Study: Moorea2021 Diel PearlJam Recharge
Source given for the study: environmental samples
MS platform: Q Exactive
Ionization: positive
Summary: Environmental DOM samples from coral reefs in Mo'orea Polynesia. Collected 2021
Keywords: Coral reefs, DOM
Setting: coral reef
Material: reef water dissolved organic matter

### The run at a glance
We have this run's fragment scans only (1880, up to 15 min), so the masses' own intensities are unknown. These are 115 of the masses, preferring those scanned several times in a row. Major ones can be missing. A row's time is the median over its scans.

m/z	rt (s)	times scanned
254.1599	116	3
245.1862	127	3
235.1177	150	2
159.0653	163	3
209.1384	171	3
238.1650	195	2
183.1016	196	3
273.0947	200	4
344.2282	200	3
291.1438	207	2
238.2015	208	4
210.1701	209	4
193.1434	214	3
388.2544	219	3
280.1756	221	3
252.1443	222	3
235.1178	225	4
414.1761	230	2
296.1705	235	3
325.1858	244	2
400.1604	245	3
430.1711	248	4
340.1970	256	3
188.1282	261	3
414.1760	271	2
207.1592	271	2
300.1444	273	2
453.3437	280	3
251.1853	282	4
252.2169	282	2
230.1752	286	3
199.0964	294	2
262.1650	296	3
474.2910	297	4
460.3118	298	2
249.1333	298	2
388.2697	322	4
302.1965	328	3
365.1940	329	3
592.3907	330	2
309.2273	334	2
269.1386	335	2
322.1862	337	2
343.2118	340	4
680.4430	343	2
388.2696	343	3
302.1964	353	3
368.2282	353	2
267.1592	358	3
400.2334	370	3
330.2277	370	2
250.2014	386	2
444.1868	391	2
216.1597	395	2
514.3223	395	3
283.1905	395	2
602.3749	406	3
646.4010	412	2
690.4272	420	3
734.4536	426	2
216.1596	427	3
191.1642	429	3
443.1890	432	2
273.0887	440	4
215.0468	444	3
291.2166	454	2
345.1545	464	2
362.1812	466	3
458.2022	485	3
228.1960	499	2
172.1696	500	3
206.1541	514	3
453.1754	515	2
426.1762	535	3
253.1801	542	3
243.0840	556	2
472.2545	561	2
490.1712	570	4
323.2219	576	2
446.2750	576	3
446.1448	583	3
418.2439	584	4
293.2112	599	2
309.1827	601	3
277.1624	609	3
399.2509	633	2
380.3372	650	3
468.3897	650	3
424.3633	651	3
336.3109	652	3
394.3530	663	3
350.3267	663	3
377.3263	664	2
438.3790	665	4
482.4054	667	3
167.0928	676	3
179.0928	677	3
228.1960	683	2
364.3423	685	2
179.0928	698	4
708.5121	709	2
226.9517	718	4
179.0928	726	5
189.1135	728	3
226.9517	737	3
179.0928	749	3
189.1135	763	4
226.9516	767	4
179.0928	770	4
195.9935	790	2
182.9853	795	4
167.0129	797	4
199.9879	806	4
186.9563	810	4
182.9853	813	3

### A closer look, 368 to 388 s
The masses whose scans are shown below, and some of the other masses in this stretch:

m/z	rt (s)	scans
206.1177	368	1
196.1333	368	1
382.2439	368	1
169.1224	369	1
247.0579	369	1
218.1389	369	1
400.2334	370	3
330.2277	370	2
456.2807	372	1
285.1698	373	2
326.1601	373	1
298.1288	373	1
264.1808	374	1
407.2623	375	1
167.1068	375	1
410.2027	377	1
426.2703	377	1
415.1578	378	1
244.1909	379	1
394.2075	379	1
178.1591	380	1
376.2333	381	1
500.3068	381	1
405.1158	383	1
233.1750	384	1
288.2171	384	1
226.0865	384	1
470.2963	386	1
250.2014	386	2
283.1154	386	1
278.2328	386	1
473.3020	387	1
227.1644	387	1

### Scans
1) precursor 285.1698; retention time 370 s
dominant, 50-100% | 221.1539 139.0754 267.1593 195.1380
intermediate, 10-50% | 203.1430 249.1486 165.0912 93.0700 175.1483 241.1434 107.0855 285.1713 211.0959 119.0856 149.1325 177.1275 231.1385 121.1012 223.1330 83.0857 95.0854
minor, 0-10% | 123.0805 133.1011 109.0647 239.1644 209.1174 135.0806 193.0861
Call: The ion is C15H25O5+. (p = 1.00).
Peak formulas, by exact mass:
  83.0857 C6H11+
  93.0700 C7H9+
  95.0854 C7H11+
  107.0855 C8H11+
  109.0647 C7H9O+
  119.0856 C9H11+
  121.1012 C9H13+
  123.0805 C8H11O+
  133.1011 C10H13+
  135.0806 C9H11O+
  139.0754 C8H11O2+
  149.1325 C11H17+
  165.0912 C10H13O2+
  175.1483 C13H19+
  177.1275 C12H17O+
  195.1380 C12H19O2+ (C3H6O3 lost)
  203.1430 C14H19O+
  209.1174 C12H17O3+ (C3H8O2 lost)
  211.0959 C11H15O4+ (C4H10O lost)
  221.1539 C14H21O2+ (CH2O2 + H2O lost)
  223.1330 C13H19O3+ (C2H6O2 lost)
  231.1385 C15H19O2+ (3 H2O lost)
  239.1644 C14H23O3+ (CH2O2 lost)
  241.1434 C13H21O4+ (C2H4O lost)
  249.1486 C15H21O3+ (2 H2O lost)
  267.1593 C15H23O4+ (H2O lost)
  285.1713 C15H25O5+ precursor

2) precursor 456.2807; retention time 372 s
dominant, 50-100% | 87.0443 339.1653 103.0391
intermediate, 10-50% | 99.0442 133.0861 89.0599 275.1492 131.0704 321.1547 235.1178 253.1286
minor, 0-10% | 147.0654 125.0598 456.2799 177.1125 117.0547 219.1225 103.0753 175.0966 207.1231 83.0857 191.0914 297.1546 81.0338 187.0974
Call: Ion C20H42NO10+, likely [M+NH4]+ of C20H38O10; structure open. (p = 0.96).
Peak formulas, by exact mass:
  83.0857 C6H11+
  87.0443 C4H7O2+
  89.0599 C4H9O2+
  99.0442 C5H7O2+
  103.0391 C4H7O3+
  103.0753 C5H11O2+
  117.0547 C5H9O3+
  125.0598 C7H9O2+
  131.0704 C6H11O3+
  133.0861 C6H13O3+
  147.0654 C6H11O4+
  175.0966 C8H15O4+
  177.1125 C8H17O4+
  191.0914 C8H15O5+
  207.1231 C9H19O5+
  219.1225 C10H19O5+
  235.1178 C10H19O6+
  253.1286 C10H21O7+
  339.1653 C14H27O9+
  456.2799 C20H42NO10+ precursor

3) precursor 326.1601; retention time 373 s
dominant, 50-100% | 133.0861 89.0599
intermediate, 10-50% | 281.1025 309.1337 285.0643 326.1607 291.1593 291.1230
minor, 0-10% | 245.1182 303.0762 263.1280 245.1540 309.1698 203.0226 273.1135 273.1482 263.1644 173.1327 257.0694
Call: The ion is C16H24NO6+. (p = 0.99).
Peak formulas, by exact mass:
  89.0599 C4H9O2+
  133.0861 C6H13O3+
  245.1182 C15H17O3+
  263.1280 C15H19O4+ (CH5NO2 lost)
  281.1025 C14H17O6+ (C2H7N lost)
  291.1230 C16H19O5+ (H2O + NH3 lost)
  309.1337 C16H21O6+ (NH3 lost)
  326.1607 C16H24NO6+ precursor

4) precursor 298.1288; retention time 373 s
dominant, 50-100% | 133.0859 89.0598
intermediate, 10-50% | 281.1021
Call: Ion C14H20NO6+, likely [M+NH4]+ of C14H16O6; structure open. (p = 0.74).
Possible structures for C14H16O6 [M+NH4]+ (probability):
  O=C1OCCOCCOCCOC(=O)c2ccccc21 (in silico) (0.13)
  O=C1OCCOCCOCCOC(=O)c2cccc1c2 (0.08)
  O=C1OCCOCCOCCOC(=O)c2ccc1cc2 (0.04)
  not listed (0.75)
Peak formulas, by exact mass:
  89.0598 C4H9O2+
  133.0859 C6H13O3+
  281.1021 C14H17O6+ (NH3 lost)

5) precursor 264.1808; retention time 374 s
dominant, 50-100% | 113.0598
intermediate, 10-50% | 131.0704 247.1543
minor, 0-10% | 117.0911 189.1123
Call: Ion C12H26NO5+, likely [M+NH4]+ of C12H22O5; structure open. (p = 0.96).
Peak formulas, by exact mass:
  113.0598 C6H9O2+
  117.0911 C6H13O2+
  131.0704 C6H11O3+
  247.1543 C12H23O5+ (NH3 lost)

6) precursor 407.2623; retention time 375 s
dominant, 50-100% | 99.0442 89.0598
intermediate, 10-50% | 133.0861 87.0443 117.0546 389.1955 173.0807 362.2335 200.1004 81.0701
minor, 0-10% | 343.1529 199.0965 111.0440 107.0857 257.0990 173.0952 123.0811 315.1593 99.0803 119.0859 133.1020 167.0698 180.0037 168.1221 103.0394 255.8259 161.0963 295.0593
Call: Fragments with one fitting formula: 133.1020 C10H13+, 133.0861 C6H13O3+, 123.0811 C8H11O+, 119.0859 C9H11+, 117.0546 C5H9O3+, 111.0440 C6H7O2+, 107.0857 C8H11+, 103.0394 C4H7O3+, 99.0803 C6H11O+, 99.0442 C5H7O2+, 89.0598 C4H9O2+, 87.0443 C4H7O2+, 81.0701 C6H9+.

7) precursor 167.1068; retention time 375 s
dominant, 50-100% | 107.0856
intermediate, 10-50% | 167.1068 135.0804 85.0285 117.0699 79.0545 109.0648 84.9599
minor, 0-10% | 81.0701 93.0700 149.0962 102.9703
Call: Ion C10H15O2+, likely [M+H]+ of C10H14O2; structure open. (p = 0.73).
Possible structures for C10H14O2 [M+H]+ (probability):
  methyl 3-cyclohexylprop-2-ynoate, COC(=O)C#CC1CCCCC1 (0.07)
  3-methoxy-3a,4,5,6,7,7a-hexahydroinden-1-one, COC1=CC(=O)C2CCCCC12 (0.06)
  not listed (0.87)
Peak formulas, by exact mass:
  79.0545 C6H7+ (C4H8O2 lost)
  81.0701 C6H9+ (C4H6O2 lost)
  85.0285 C4H5O2+ (C6H10 lost)
  93.0700 C7H9+ (C3H6O2 lost)
  107.0856 C8H11+ (C2H4O2 lost)
  109.0648 C7H9O+ (C3H6O lost)
  117.0699 C9H9+
  135.0804 C9H11O+ (CH4O lost)
  167.1068 C10H15O2+ precursor

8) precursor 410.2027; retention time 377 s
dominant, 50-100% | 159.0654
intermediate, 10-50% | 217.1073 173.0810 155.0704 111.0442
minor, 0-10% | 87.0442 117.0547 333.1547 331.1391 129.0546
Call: Ion C17H32NO10+, likely [M+NH4]+ of C17H28O10; structure open. (p = 0.98).
Peak formulas, by exact mass:
  87.0442 C4H7O2+
  111.0442 C6H7O2+
  117.0547 C5H9O3+
  155.0704 C8H11O3+
  159.0654 C7H11O4+
  173.0810 C8H13O4+
  217.1073 C10H17O5+
  333.1547 C15H25O8+ (C2H7NO2 lost)

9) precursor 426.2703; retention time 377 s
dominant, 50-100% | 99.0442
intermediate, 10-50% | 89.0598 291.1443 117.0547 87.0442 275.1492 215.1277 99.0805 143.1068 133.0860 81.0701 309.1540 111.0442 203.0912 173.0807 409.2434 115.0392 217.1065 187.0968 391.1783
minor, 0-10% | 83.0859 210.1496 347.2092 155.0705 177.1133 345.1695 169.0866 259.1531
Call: Ion C19H40NO9+, likely [M+NH4]+ of C19H36O9; structure open. (p = 0.96).
Peak formulas, by exact mass:
  81.0701 C6H9+
  83.0859 C6H11+
  87.0442 C4H7O2+
  89.0598 C4H9O2+
  99.0442 C5H7O2+
  99.0805 C6H11O+
  111.0442 C6H7O2+
  115.0392 C5H7O3+
  117.0547 C5H9O3+
  133.0860 C6H13O3+
  143.1068 C8H15O2+
  155.0705 C8H11O3+
  169.0866 C9H13O3+
  173.0807 C8H13O4+
  177.1133 C8H17O4+
  187.0968 C9H15O4+
  203.0912 C9H15O5+
  210.1496 C12H20NO2+
  215.1277 C11H19O4+
  217.1065 C10H17O5+
  309.1540 C13H25O8+
  409.2434 C19H37O9+ (NH3 lost)

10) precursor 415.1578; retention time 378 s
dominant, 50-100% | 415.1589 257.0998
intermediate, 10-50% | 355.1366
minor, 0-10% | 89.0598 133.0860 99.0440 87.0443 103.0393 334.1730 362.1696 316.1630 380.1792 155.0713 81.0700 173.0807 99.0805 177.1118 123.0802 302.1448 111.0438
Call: Elutes with scan 8, and the two masses fit one molecule, C17H28O10, as [M+NH4]+ there and [M+Na]+ here. The ion is then C17H28NaO10+.
Peak formulas, by exact mass:
  87.0443 C4H7O2+
  89.0598 C4H9O2+
  99.0440 C5H7O2+
  103.0393 C4H7O3+
  133.0860 C6H13O3+
  257.0998 C10H18NaO6+
  355.1366 C15H24NaO8+ (C2H4O2 lost)
  415.1589 C17H28NaO10+ precursor

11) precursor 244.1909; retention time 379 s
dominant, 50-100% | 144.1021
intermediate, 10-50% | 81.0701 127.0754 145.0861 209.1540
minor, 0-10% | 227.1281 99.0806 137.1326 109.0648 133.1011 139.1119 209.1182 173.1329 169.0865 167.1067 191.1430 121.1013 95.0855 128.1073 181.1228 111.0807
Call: The ion is C13H26NO3+. (p = 1.00).
Peak formulas, by exact mass:
  81.0701 C6H9+
  99.0806 C6H11O+
  109.0648 C7H9O+
  127.0754 C7H11O2+
  133.1011 C10H13+
  137.1326 C10H17+
  139.1119 C9H15O+
  145.0861 C7H13O3+ (C6H13N lost)
  173.1329 C13H17+
  209.1540 C13H21O2+ (H2O + NH3 lost)

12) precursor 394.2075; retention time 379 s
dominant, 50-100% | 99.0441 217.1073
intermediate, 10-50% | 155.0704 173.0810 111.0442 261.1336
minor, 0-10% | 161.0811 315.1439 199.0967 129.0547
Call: Ion C17H32NO9+, likely [M+NH4]+ of C17H28O9; structure open. (p = 0.90).
Peak formulas, by exact mass:
  99.0441 C5H7O2+
  111.0442 C6H7O2+
  155.0704 C8H11O3+
  161.0811 C7H13O4+
  173.0810 C8H13O4+
  217.1073 C10H17O5+
  261.1336 C12H21O6+
  315.1439 C15H23O7+

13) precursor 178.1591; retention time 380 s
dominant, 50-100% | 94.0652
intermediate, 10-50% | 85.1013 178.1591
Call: Ion C12H20N+, likely [M+H]+ of C12H19N; structure open. (p = 0.98). Likely class: Organonitrogen compounds.
Peak formulas, by exact mass:
  85.1013 C6H13+ (C6H7N lost)
  94.0652 C6H8N+ (C6H12 lost)
  178.1591 C12H20N+ precursor

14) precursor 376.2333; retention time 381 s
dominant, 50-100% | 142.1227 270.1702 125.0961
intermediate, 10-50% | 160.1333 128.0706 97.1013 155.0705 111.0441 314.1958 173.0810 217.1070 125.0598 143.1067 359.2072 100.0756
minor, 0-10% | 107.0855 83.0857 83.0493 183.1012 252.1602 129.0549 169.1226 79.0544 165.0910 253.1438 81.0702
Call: The ion is C18H34NO7+. (p = 0.99). Likely class: Fatty Acyls.
Peak formulas, by exact mass:
  83.0493 C5H7O+
  83.0857 C6H11+
  97.1013 C7H13+
  100.0756 C5H10NO+
  107.0855 C8H11+
  111.0441 C6H7O2+
  125.0598 C7H9O2+
  125.0961 C8H13O+
  128.0706 C6H10NO2+
  129.0549 C6H9O3+
  142.1227 C8H16NO+
  143.1067 C8H15O2+
  155.0705 C8H11O3+
  160.1333 C8H18NO2+
  173.0810 C8H13O4+
  183.1012 C10H15O3+
  217.1070 C10H17O5+
  270.1702 C14H24NO4+
  314.1958 C16H28NO5+ (C2H6O2 lost)
  359.2072 C18H31O7+ (NH3 lost)

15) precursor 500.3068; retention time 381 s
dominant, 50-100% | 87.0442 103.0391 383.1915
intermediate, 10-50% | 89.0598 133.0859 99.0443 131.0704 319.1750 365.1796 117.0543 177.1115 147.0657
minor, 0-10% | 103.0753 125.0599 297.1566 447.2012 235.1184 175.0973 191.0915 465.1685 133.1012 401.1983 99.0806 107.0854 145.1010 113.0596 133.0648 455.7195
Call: Tentative composition C22H46NO11+. (p = 0.79).
Peak formulas, by exact mass:
  87.0442 C4H7O2+
  89.0598 C4H9O2+
  99.0443 C5H7O2+
  99.0806 C6H11O+
  103.0391 C4H7O3+
  103.0753 C5H11O2+
  107.0854 C8H11+
  113.0596 C6H9O2+
  117.0543 C5H9O3+
  125.0599 C7H9O2+
  131.0704 C6H11O3+
  133.0648 C9H9O+
  133.0859 C6H13O3+
  133.1012 C10H13+
  145.1010 C11H13+
  147.0657 C6H11O4+
  175.0973 C8H15O4+
  177.1115 C8H17O4+
  191.0915 C8H15O5+
  235.1184 C10H19O6+
  383.1915 C16H31O10+

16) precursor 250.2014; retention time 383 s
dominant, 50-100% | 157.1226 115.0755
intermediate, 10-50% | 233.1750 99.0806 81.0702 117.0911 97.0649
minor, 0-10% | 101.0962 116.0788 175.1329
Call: Ion C12H28NO4+, likely [M+NH4]+ of C12H24O4; structure open. (p = 0.97).
Peak formulas, by exact mass:
  81.0702 C6H9+
  97.0649 C6H9O+
  99.0806 C6H11O+
  101.0962 C6H13O+
  115.0755 C6H11O2+
  117.0911 C6H13O2+
  157.1226 C9H17O2+
  233.1750 C12H25O4+ (NH3 lost)

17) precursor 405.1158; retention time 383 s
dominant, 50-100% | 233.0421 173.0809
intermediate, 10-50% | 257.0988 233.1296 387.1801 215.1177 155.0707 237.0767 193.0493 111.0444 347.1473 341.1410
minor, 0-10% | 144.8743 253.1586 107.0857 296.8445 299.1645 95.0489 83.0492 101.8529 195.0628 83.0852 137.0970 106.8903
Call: Fragments with one fitting formula: 155.0707 C8H11O3+, 111.0444 C6H7O2+, 107.0857 C8H11+, 95.0489 C6H7O+, 83.0852 C6H11+, 83.0492 C5H7O+.

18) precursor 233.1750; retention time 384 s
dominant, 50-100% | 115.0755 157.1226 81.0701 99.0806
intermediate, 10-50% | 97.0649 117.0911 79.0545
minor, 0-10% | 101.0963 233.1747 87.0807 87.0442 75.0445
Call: Comes out with scan 16, and the two masses fit one molecule, C12H24O4, as [M+NH4]+ there and [M+H]+ here. The ion is then C12H25O4+.
Peak formulas, by exact mass:
  79.0545 C6H7+
  81.0701 C6H9+
  87.0807 C5H11O+
  97.0649 C6H9O+
  99.0806 C6H11O+
  101.0963 C6H13O+
  115.0755 C6H11O2+
  117.0911 C6H13O2+
  157.1226 C9H17O2+ (C3H8O2 lost)
  233.1747 C12H25O4+ precursor

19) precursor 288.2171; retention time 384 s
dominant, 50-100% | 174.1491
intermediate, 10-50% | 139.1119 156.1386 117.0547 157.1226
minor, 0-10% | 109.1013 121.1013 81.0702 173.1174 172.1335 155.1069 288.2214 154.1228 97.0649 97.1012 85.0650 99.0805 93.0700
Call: The ion is C15H30NO4+. (p = 0.99).
Peak formulas, by exact mass:
  81.0702 C6H9+
  109.1013 C8H13+
  117.0547 C5H9O3+
  121.1013 C9H13+
  139.1119 C9H15O+
  154.1228 C9H16NO+
  155.1069 C9H15O2+
  156.1386 C9H18NO+
  157.1226 C9H17O2+
  172.1335 C9H18NO2+
  173.1174 C9H17O3+
  174.1491 C9H20NO2+

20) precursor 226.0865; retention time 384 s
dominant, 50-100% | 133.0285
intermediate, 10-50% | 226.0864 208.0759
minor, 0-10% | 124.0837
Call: Ion C14H12NO2+, likely [M+H]+ of C14H11NO2; structure open. (p = 0.97).
Peak formulas, by exact mass:
  133.0285 C8H5O2+ (C6H7N lost)
  208.0759 C14H10NO+ (H2O lost)
  226.0864 C14H12NO2+ precursor

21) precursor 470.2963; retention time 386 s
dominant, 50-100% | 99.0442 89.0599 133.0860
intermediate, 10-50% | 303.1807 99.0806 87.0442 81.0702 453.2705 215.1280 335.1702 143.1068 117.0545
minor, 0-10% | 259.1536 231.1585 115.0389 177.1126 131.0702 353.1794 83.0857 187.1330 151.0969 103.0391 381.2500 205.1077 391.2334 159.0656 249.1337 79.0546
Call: Ion C21H44NO10+, likely [M+NH4]+ of C21H40O10; structure open. (p = 0.90).
Peak formulas, by exact mass:
  81.0702 C6H9+
  83.0857 C6H11+
  87.0442 C4H7O2+
  89.0599 C4H9O2+
  99.0442 C5H7O2+
  99.0806 C6H11O+
  103.0391 C4H7O3+
  115.0389 C5H7O3+
  117.0545 C5H9O3+
  131.0702 C6H11O3+
  133.0860 C6H13O3+
  143.1068 C8H15O2+
  151.0969 C6H15O4+
  177.1126 C8H17O4+
  187.1330 C10H19O3+
  215.1280 C11H19O4+
  231.1585 C12H23O4+
  453.2705 C21H41O10+ (NH3 lost)

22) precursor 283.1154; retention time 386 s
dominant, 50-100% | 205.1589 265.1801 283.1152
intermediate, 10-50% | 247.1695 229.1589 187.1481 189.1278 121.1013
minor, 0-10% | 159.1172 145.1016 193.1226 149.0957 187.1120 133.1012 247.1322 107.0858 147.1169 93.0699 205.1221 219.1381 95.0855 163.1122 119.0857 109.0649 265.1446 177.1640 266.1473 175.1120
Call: Tentative composition C12H20NaO6+. Another ion of the same compound would help confirm this. Some main peaks are unassigned, so the spectrum may be mixed.

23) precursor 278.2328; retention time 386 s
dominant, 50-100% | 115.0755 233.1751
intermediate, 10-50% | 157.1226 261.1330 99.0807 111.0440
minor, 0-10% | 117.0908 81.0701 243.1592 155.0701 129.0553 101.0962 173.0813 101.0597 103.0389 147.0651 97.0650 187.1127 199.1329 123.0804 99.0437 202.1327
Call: Ion C14H32NO4+, likely [M+NH4]+ of C14H28O4; structure open. (p = 0.75).
Peak formulas, by exact mass:
  81.0701 C6H9+
  97.0650 C6H9O+
  99.0807 C6H11O+
  101.0597 C5H9O2+
  101.0962 C6H13O+
  103.0389 C4H7O3+
  111.0440 C6H7O2+
  115.0755 C6H11O2+
  117.0908 C6H13O2+
  129.0553 C6H9O3+
  147.0651 C6H11O4+
  233.1751 C12H25O4+ (C2H7N lost)

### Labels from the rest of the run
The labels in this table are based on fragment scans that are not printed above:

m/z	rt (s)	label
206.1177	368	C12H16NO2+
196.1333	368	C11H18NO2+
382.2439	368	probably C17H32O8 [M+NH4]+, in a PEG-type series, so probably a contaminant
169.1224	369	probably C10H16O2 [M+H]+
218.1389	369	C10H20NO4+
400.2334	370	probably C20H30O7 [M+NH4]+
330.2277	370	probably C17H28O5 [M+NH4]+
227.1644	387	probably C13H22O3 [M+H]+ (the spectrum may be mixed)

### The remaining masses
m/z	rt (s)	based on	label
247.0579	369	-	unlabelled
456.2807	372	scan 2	probably C20H38O10 [M+NH4]+, in a PEG-type series, so probably a contaminant
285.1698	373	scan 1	C15H25O5+
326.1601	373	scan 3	C16H24NO6+
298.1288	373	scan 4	probably C14H16O6 [M+NH4]+
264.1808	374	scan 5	probably C12H22O5 [M+NH4]+
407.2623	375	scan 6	unlabelled
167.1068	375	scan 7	probably C10H14O2 [M+H]+
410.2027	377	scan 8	probably C17H28O10 [M+NH4]+
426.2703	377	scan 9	probably C19H36O9 [M+NH4]+, in a PEG-type series, so probably a contaminant
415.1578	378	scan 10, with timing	probably [M+Na]+ of the molecule that gives 410.2027 (C17H28O10)
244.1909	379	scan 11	C13H26NO3+
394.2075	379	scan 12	probably C17H28O9 [M+NH4]+
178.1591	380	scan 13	probably C12H19N [M+H]+
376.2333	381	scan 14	C18H34NO7+
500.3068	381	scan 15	tentatively C22H46NO11+, in a PEG-type series, so probably a contaminant
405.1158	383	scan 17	unlabelled
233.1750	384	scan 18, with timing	probably [M+H]+ of the molecule that gives 250.2014 (C12H24O4)
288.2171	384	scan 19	C15H30NO4+
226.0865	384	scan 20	probably C14H11NO2 [M+H]+
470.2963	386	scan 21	probably C21H40O10 [M+NH4]+, in a PEG-type series, so probably a contaminant
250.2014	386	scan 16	probably C12H24O4 [M+NH4]+
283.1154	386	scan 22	tentatively C12H20NaO6+ (the spectrum may be mixed)
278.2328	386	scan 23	probably C14H28O4 [M+NH4]+
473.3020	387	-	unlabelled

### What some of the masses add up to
- At 377 s, 2 masses probably come from one molecule, C17H28O10: 410.2027 [M+NH4]+ and 415.1578 [M+Na]+.
- At 386 s, 2 masses probably come from one molecule, C12H24O4: 250.2014 [M+NH4]+ and 233.1750 [M+H]+.